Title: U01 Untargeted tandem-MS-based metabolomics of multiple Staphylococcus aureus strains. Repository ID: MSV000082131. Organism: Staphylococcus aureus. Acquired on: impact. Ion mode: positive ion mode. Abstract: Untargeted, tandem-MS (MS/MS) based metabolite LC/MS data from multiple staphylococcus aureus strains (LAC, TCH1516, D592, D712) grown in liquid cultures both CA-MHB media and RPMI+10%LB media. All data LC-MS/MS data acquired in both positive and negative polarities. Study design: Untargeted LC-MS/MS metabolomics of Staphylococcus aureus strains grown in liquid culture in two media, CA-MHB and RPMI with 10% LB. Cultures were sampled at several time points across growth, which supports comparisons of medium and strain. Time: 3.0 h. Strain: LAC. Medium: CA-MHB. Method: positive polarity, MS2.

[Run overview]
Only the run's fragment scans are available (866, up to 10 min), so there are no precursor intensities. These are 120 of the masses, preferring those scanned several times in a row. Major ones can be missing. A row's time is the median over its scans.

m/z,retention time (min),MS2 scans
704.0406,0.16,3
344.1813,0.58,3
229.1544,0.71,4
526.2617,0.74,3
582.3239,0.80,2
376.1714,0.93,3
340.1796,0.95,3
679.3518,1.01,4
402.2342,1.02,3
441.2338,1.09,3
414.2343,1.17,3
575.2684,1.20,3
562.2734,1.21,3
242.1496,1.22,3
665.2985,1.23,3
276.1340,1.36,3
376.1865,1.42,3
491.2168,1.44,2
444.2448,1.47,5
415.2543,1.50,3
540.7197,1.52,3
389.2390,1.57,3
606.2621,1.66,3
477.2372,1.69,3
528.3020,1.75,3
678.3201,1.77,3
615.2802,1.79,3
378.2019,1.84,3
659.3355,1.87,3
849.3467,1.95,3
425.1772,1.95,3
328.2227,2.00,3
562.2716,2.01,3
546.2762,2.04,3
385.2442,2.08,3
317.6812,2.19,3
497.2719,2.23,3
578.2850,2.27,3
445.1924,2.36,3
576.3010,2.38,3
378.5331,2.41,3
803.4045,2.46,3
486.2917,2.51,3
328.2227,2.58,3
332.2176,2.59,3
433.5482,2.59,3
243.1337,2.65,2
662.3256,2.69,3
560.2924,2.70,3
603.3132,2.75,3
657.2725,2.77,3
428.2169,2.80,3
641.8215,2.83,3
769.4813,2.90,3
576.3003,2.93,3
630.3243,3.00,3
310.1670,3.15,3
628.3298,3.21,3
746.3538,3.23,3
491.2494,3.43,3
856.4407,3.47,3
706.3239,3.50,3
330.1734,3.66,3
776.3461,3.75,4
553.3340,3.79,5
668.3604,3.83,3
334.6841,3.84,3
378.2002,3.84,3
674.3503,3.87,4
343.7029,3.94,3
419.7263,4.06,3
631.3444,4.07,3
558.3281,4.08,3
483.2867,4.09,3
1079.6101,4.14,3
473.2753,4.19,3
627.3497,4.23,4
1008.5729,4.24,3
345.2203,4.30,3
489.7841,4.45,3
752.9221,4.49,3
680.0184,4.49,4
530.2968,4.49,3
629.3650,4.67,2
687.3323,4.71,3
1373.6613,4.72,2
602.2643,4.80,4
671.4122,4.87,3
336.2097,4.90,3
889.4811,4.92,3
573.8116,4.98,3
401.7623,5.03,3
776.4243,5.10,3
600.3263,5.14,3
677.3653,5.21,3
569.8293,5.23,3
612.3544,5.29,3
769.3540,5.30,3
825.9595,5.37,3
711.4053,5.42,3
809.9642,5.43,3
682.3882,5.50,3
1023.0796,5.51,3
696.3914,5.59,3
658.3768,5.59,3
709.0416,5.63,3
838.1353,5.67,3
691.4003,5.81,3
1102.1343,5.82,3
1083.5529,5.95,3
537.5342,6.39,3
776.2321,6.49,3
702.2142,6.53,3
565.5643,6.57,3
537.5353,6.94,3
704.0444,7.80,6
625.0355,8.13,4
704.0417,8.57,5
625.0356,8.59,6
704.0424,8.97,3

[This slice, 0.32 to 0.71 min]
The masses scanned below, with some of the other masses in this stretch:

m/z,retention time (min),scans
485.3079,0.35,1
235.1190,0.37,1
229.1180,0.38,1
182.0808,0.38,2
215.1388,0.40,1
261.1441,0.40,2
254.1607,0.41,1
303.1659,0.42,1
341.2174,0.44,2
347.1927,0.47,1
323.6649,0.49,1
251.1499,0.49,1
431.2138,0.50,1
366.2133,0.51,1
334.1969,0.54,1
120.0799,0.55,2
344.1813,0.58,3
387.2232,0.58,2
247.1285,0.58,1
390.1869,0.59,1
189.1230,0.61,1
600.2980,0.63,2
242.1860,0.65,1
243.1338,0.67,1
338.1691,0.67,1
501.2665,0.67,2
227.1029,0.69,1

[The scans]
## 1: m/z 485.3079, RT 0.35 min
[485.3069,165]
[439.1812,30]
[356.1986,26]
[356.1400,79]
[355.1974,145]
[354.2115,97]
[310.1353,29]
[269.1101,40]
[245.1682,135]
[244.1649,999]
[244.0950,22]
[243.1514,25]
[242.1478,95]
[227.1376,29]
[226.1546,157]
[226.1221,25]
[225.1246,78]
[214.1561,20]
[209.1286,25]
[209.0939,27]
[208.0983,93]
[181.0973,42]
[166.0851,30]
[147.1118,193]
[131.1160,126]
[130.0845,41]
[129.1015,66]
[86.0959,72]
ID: C22H41N6O6+; most likely C22H40N6O6 as [M+H]+. No structure assigned.
Assigned peaks:
- 86.0959: C5H12N+
- 129.1015: C6H13N2O+
- 147.1118: C6H15N2O2+
- 181.0973: C9H13N2O2+
- 226.1546: C11H20N3O2+
- 242.1478: C11H20N3O3+
- 244.1649: C11H22N3O3+
- 354.2115: C16H28N5O4+
- 485.3069: C22H41N6O6+ precursor

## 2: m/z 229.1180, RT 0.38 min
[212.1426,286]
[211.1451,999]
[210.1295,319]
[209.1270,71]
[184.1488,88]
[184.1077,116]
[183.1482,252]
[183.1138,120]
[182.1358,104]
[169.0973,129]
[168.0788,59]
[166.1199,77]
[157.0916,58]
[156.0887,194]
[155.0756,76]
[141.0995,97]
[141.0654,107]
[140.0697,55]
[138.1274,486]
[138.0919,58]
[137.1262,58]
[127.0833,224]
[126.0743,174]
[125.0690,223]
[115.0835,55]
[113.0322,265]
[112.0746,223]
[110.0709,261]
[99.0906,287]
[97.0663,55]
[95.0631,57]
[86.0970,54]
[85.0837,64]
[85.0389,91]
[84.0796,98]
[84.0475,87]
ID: Best ion formula, uncertain: C10H17N2O4+. This ion alone may not settle the call.

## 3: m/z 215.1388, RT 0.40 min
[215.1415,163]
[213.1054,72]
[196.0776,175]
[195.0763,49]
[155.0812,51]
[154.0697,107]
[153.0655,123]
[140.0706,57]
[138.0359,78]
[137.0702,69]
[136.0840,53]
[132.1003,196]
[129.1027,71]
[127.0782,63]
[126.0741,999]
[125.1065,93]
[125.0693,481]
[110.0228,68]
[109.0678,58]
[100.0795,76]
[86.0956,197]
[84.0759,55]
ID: Best ion formula, uncertain: C10H19N2O3+. This scan alone may not settle the call. Much of the strong signal is not assigned to this ion.

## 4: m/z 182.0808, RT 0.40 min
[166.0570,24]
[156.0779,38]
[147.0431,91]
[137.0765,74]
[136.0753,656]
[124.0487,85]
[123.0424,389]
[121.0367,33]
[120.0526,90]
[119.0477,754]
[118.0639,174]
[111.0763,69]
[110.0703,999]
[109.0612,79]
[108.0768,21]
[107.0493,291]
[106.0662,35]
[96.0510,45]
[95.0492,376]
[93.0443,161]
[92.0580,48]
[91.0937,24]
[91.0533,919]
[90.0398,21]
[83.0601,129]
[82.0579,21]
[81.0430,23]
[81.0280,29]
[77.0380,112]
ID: C9H11NO3, seen as [M+H]+; assigned to Tyrosine, NC(Cc1ccc(O)cc1)C(=O)O. Likely class: Carboxylic acids and derivatives.
Assigned peaks:
- 77.0380: C6H5+ phenyl
- 91.0533: C7H7+ benzyl/tropylium
- 95.0492: C6H7O+ (piece *c1ccc(O)cc1)
- 107.0493: C7H7O+ hydroxybenzyl
- 118.0639: C8H8N+ loss of CH2O2 + H2O
- 119.0477: C8H7O+ loss of CH5NO2
- 123.0424: C7H7O2+ loss of C2H5NO
- 136.0753: C8H10NO+ tyrosine immonium
- 147.0431: C9H7O2+ loss of H2O + NH3
Candidates for C9H11NO3 [M+H]+, with the chance of each:
- Tyrosine, NC(Cc1ccc(O)cc1)C(=O)O, p=0.93
- other, p=0.07

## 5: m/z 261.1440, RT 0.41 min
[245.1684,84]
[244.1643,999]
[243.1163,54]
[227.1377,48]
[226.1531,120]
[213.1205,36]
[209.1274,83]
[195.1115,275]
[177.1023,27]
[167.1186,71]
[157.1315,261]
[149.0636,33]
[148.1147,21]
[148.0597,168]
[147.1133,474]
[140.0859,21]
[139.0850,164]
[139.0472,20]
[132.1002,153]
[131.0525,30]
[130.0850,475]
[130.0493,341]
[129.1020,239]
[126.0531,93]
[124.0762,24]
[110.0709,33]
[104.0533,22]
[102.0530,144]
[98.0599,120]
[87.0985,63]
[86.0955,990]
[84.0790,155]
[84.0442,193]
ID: C11H21N2O5+; most likely C11H20N2O5 as [M+H]+. No structure assigned. Likely class: Carboxylic acids and derivatives.
Assigned peaks:
- 84.0442: C4H6NO+
- 84.0790: C5H10N+
- 86.0955: C5H12N+
- 98.0599: C5H8NO+
- 126.0531: C6H8NO2+
- 129.1020: C6H13N2O+
- 130.0493: C5H8NO3+
- 130.0850: C6H12NO2+
- 132.1002: C6H14NO2+
- 139.0850: C7H11N2O+
- 147.1133: C6H15N2O2+
- 148.0597: C5H10NO4+
- 157.1315: C8H17N2O+
- 195.1115: C10H15N2O2+

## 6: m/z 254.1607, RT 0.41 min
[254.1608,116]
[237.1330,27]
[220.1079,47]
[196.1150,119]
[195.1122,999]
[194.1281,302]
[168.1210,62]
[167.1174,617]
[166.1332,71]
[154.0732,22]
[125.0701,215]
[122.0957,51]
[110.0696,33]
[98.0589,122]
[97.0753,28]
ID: [M+H]+ of C11H19N5O2; a weak lead is Verpacamide A, NC(N)=NCCCC1NC(=O)C2CCCN2C1=O or something close to it. Likely class: Carboxylic acids and derivatives.
Assigned peaks:
- 98.0589: C5H8NO+
- 122.0957: C8H12N+
- 125.0701: C6H9N2O+
- 166.1332: C9H16N3+ loss of C2H4N2O2
- 167.1174: C9H15N2O+ loss of C2H5N3O
- 194.1281: C10H16N3O+ loss of CH4N2O
- 195.1122: C10H15N2O2+ loss of CH5N3
- 254.1608: C11H20N5O2+ precursor

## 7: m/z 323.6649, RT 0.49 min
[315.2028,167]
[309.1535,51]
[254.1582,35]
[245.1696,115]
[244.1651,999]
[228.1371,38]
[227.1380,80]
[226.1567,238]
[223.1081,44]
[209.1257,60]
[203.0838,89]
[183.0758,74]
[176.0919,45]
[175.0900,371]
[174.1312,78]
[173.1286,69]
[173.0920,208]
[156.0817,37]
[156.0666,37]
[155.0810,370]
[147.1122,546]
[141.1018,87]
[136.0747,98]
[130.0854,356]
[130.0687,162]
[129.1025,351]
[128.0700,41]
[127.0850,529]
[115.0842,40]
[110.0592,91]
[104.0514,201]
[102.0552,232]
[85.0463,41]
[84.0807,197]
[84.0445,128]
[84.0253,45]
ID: Small ions: 102.0552 C4H8NO2+, 84.0807 C5H10N+, 84.0445 C4H6NO+. Commonly read as 84.0807 (lysine or pipecolate immonium), though other structures fit.

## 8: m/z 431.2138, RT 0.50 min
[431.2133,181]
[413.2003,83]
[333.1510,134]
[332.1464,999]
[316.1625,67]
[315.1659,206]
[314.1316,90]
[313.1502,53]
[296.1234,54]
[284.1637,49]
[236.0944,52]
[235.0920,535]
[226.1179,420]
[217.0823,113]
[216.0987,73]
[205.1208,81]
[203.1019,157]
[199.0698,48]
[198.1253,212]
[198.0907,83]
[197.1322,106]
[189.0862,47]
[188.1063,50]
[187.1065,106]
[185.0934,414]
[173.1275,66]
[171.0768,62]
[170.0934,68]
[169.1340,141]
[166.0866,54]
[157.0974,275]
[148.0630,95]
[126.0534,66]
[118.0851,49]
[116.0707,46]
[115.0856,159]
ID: C18H31N4O8+; most likely C18H30N4O8 as [M+H]+. No structure assigned.
Assigned peaks:
- 115.0856: C5H11N2O+
- 116.0707: C5H10NO2+
- 118.0851: C5H12NO2+
- 126.0534: C6H8NO2+
- 157.0974: C7H13N2O2+
- 166.0866: C9H12NO2+
- 169.1340: C9H17N2O+
- 171.0768: C7H11N2O3+
- 173.1275: C8H17N2O2+
- 187.1065: C8H15N2O3+
- 188.1063: C12H14NO+
- 189.0862: C7H13N2O4+
- 197.1322: C15H17+
- 198.0907: C13H12NO+
- 198.1253: C14H16N+
- 199.0698: C8H11N2O4+
- 203.1019: C8H15N2O4+
- 205.1208: C13H17O2+
- 217.0823: C8H13N2O5+
- 226.1179: C10H16N3O3+
- 235.0920: C8H15N2O6+
- 296.1234: C13H18N3O5+
- 313.1502: C13H21N4O5+
- 314.1316: C13H20N3O6+
- 315.1659: C13H23N4O5+
- 316.1625: C17H22N3O3+
- 413.2003: C18H29N4O7+ loss of H2O
- 431.2133: C18H31N4O8+ precursor
Candidates for C18H30N4O8 [M+H]+, with the chance of each:
- CC(C)C(N)C(=O)N1CCCC1C(=O)NC(CO)C(=O)NC(CCC(=O)O)C(=O)O (in silico), p=0.13
- other, p=0.87

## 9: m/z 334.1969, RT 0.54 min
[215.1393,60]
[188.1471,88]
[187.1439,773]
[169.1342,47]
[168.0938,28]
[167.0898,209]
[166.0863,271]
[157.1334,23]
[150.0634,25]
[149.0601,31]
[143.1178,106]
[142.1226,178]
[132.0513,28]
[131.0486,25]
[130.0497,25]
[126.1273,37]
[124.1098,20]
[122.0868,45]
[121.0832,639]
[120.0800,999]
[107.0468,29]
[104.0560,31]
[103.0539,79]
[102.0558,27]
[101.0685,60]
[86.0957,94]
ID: C14H28N3O6+; most likely C14H27N3O6 as [M+H]+. No structure assigned. This scan alone may not settle the call.
Assigned peaks:
- 86.0957: C5H12N+
- 103.0539: C8H7+
- 120.0800: C8H10N+
- 142.1226: C8H16NO+
- 143.1178: C7H15N2O+
- 166.0863: C9H12NO2+
- 167.0898: C6H15O5+
- 169.1342: C9H17N2O+
- 187.1439: C9H19N2O2+
- 215.1393: C10H19N2O3+

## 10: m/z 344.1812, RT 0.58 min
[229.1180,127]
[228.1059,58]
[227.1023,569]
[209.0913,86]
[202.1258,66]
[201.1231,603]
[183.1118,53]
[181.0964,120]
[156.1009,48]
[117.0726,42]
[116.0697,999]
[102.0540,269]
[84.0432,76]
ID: [M+H]+ of C15H25N3O6; a weak lead is Glu-Val-Pro, CC(C)C(NC(=O)C(N)CCC(=O)O)C(=O)N1CCCC1C(=O)O or something close to it. Likely class: Carboxylic acids and derivatives.
Assigned peaks:
- 84.0432: C4H6NO+
- 102.0540: C4H8NO2+
- 116.0697: C5H10NO2+
- 156.1009: C8H14NO2+
- 181.0964: C9H13N2O2+
- 183.1118: C9H15N2O2+
- 201.1231: C9H17N2O3+
- 209.0913: C10H13N2O3+
- 227.1023: C10H15N2O4+
- 229.1180: C10H17N2O4+

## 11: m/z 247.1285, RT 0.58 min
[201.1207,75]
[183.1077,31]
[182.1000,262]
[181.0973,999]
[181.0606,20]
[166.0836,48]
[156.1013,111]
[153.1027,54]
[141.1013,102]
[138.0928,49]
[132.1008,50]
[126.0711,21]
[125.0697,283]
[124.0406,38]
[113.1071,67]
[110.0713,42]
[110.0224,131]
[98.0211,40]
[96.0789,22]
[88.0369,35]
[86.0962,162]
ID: [M+H]+ of C10H18N2O5; a weak lead is aspartylleucine, CC(C)CC(NC(=O)C(N)CC(=O)O)C(=O)O or something close to it. Likely class: Carboxylic acids and derivatives.
Assigned peaks:
- 86.0962: C5H12N+
- 110.0224: C5H4NO2+
- 113.1071: C6H13N2+
- 125.0697: C6H9N2O+
- 132.1008: C6H14NO2+
- 141.1013: C7H13N2O+
- 153.1027: C8H13N2O+ loss of C2H6O4
- 156.1013: C8H14NO2+ loss of C2H5NO3
- 181.0973: C9H13N2O2+
- 201.1207: C9H17N2O3+ loss of CH2O2

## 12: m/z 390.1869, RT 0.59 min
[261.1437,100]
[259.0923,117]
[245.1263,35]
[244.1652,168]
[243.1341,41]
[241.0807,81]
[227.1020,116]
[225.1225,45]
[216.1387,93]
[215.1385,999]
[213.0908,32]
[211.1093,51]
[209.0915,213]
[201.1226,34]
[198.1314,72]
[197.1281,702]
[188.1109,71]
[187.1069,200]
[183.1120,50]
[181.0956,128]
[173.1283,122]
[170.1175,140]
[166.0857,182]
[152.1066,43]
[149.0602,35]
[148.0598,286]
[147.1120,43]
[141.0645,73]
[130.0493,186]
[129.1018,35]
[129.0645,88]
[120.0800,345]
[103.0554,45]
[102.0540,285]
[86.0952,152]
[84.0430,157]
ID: [M+H]+ of C16H27N3O8; a weak lead is Glu-Leu-Glu, CC(C)CC(NC(=O)C(N)CCC(=O)O)C(=O)NC(CCC(=O)O)C(=O)O or something close to it.
Assigned peaks:
- 84.0430: C4H6NO+
- 86.0952: C5H12N+
- 102.0540: C4H8NO2+
- 120.0800: C8H10N+
- 129.0645: C5H9N2O2+
- 130.0493: C5H8NO3+
- 141.0645: C6H9N2O2+
- 147.1120: C6H15N2O2+
- 148.0598: C5H10NO4+
- 152.1066: C9H14NO+
- 166.0857: C9H12NO2+
- 170.1175: C9H16NO2+
- 173.1283: C8H17N2O2+
- 181.0956: C9H13N2O2+
- 183.1120: C9H15N2O2+
- 187.1069: C8H15N2O3+
- 197.1281: C10H17N2O2+
- 209.0915: C10H13N2O3+
- 215.1385: C10H19N2O3+
- 216.1387: C14H18NO+
- 225.1225: C11H17N2O3+
- 227.1020: C10H15N2O4+
- 241.0807: C10H13N2O5+
- 243.1341: C11H19N2O4+
- 244.1652: C11H22N3O3+
- 259.0923: C10H15N2O6+
- 261.1437: C11H21N2O5+
Candidates for C16H27N3O8 [M+H]+, with the chance of each:
- Glu-Leu-Glu, CC(C)CC(NC(=O)C(N)CCC(=O)O)C(=O)NC(CCC(=O)O)C(=O)O, p=0.14
- other, p=0.86

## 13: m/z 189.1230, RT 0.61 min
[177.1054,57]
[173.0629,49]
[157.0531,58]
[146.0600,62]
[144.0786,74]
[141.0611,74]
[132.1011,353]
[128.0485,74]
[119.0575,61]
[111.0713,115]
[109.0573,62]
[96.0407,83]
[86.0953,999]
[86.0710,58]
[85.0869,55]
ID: [M+H]+ of C8H16N2O3; a weak lead is Gly-Leu, CC(C)CC(NC(=O)CN)C(=O)O or something close to it. Likely class: Carboxylic acids and derivatives.
Assigned peaks:
- 86.0953: C5H12N+
- 132.1011: C6H14NO2+ loss of C2H3NO
Candidates for C8H16N2O3 [M+H]+, with the chance of each:
- Gly-Leu, CC(C)CC(NC(=O)CN)C(=O)O, p=0.36
- other, p=0.64

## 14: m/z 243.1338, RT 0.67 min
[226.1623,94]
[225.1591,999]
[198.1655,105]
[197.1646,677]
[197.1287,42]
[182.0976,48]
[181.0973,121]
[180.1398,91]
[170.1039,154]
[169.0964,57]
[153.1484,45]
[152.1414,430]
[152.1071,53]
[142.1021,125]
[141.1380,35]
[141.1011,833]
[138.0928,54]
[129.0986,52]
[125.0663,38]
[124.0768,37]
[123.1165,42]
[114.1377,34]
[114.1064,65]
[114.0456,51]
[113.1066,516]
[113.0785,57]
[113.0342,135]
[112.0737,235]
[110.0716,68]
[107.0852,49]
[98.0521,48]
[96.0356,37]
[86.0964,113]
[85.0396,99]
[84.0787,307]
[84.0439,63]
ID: Best ion formula, uncertain: C11H19N2O4+.

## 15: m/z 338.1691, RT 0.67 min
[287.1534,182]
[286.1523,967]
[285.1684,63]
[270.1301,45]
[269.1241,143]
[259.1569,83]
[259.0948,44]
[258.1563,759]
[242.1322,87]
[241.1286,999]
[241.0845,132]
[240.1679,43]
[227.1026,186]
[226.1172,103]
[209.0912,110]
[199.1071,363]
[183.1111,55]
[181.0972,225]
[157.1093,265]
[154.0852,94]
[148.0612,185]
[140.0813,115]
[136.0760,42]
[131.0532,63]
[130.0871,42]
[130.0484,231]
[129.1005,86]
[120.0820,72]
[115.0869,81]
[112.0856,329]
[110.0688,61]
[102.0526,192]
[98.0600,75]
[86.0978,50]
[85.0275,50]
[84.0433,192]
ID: Best ion formula, uncertain: C16H24N3O5+. The call may need more than this one scan.
Assigned peaks:
- 84.0433: C4H6NO+
- 85.0275: C4H5O2+
- 98.0600: C5H8NO+
- 112.0856: C5H10N3+
- 115.0869: C5H11N2O+
- 129.1005: C6H13N2O+
- 130.0484: C5H8NO3+
- 136.0760: C8H10NO+
- 140.0813: C6H10N3O+
- 154.0852: C8H12NO2+
- 181.0972: C9H13N2O2+
- 183.1111: C9H15N2O2+
- 199.1071: C9H15N2O3+
- 209.0912: C10H13N2O3+
- 226.1172: C10H16N3O3+
- 227.1026: C10H15N2O4+
- 240.1679: C12H22N3O2+ loss of C4H2O3
- 241.0845: C15H13O3+
- 259.0948: C15H15O4+

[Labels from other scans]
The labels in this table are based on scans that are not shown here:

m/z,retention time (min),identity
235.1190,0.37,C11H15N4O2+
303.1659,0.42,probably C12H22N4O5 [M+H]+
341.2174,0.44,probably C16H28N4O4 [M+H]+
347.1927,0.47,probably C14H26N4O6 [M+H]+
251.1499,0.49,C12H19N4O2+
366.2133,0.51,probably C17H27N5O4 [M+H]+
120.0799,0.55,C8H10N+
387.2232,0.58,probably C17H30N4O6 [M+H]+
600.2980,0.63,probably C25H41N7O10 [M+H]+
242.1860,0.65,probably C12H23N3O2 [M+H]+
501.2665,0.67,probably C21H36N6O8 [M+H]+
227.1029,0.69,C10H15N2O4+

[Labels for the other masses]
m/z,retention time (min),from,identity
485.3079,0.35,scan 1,probably C22H40N6O6 [M+H]+
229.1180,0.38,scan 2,tentatively C10H17N2O4+
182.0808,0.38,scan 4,"Tyrosine, C9H11NO3 [M+H]+"
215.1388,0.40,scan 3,tentatively C10H19N2O3+ (the spectrum may be mixed)
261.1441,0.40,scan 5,probably C11H20N2O5 [M+H]+
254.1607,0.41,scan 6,"tentatively Verpacamide A or an isomer, C11H19N5O2 [M+H]+"
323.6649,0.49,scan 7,unknown
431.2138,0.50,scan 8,probably C18H30N4O8 [M+H]+
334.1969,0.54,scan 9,probably C14H27N3O6 [M+H]+
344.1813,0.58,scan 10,"tentatively Glu-Val-Pro or an isomer, C15H25N3O6 [M+H]+"
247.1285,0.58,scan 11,"tentatively aspartylleucine or an isomer, C10H18N2O5 [M+H]+"
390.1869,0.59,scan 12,"tentatively Glu-Leu-Glu or an isomer, C16H27N3O8 [M+H]+"
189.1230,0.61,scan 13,"tentatively Gly-Leu or an isomer, C8H16N2O3 [M+H]+"
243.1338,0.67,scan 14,tentatively C11H19N2O4+
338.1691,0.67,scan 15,tentatively C16H24N3O5+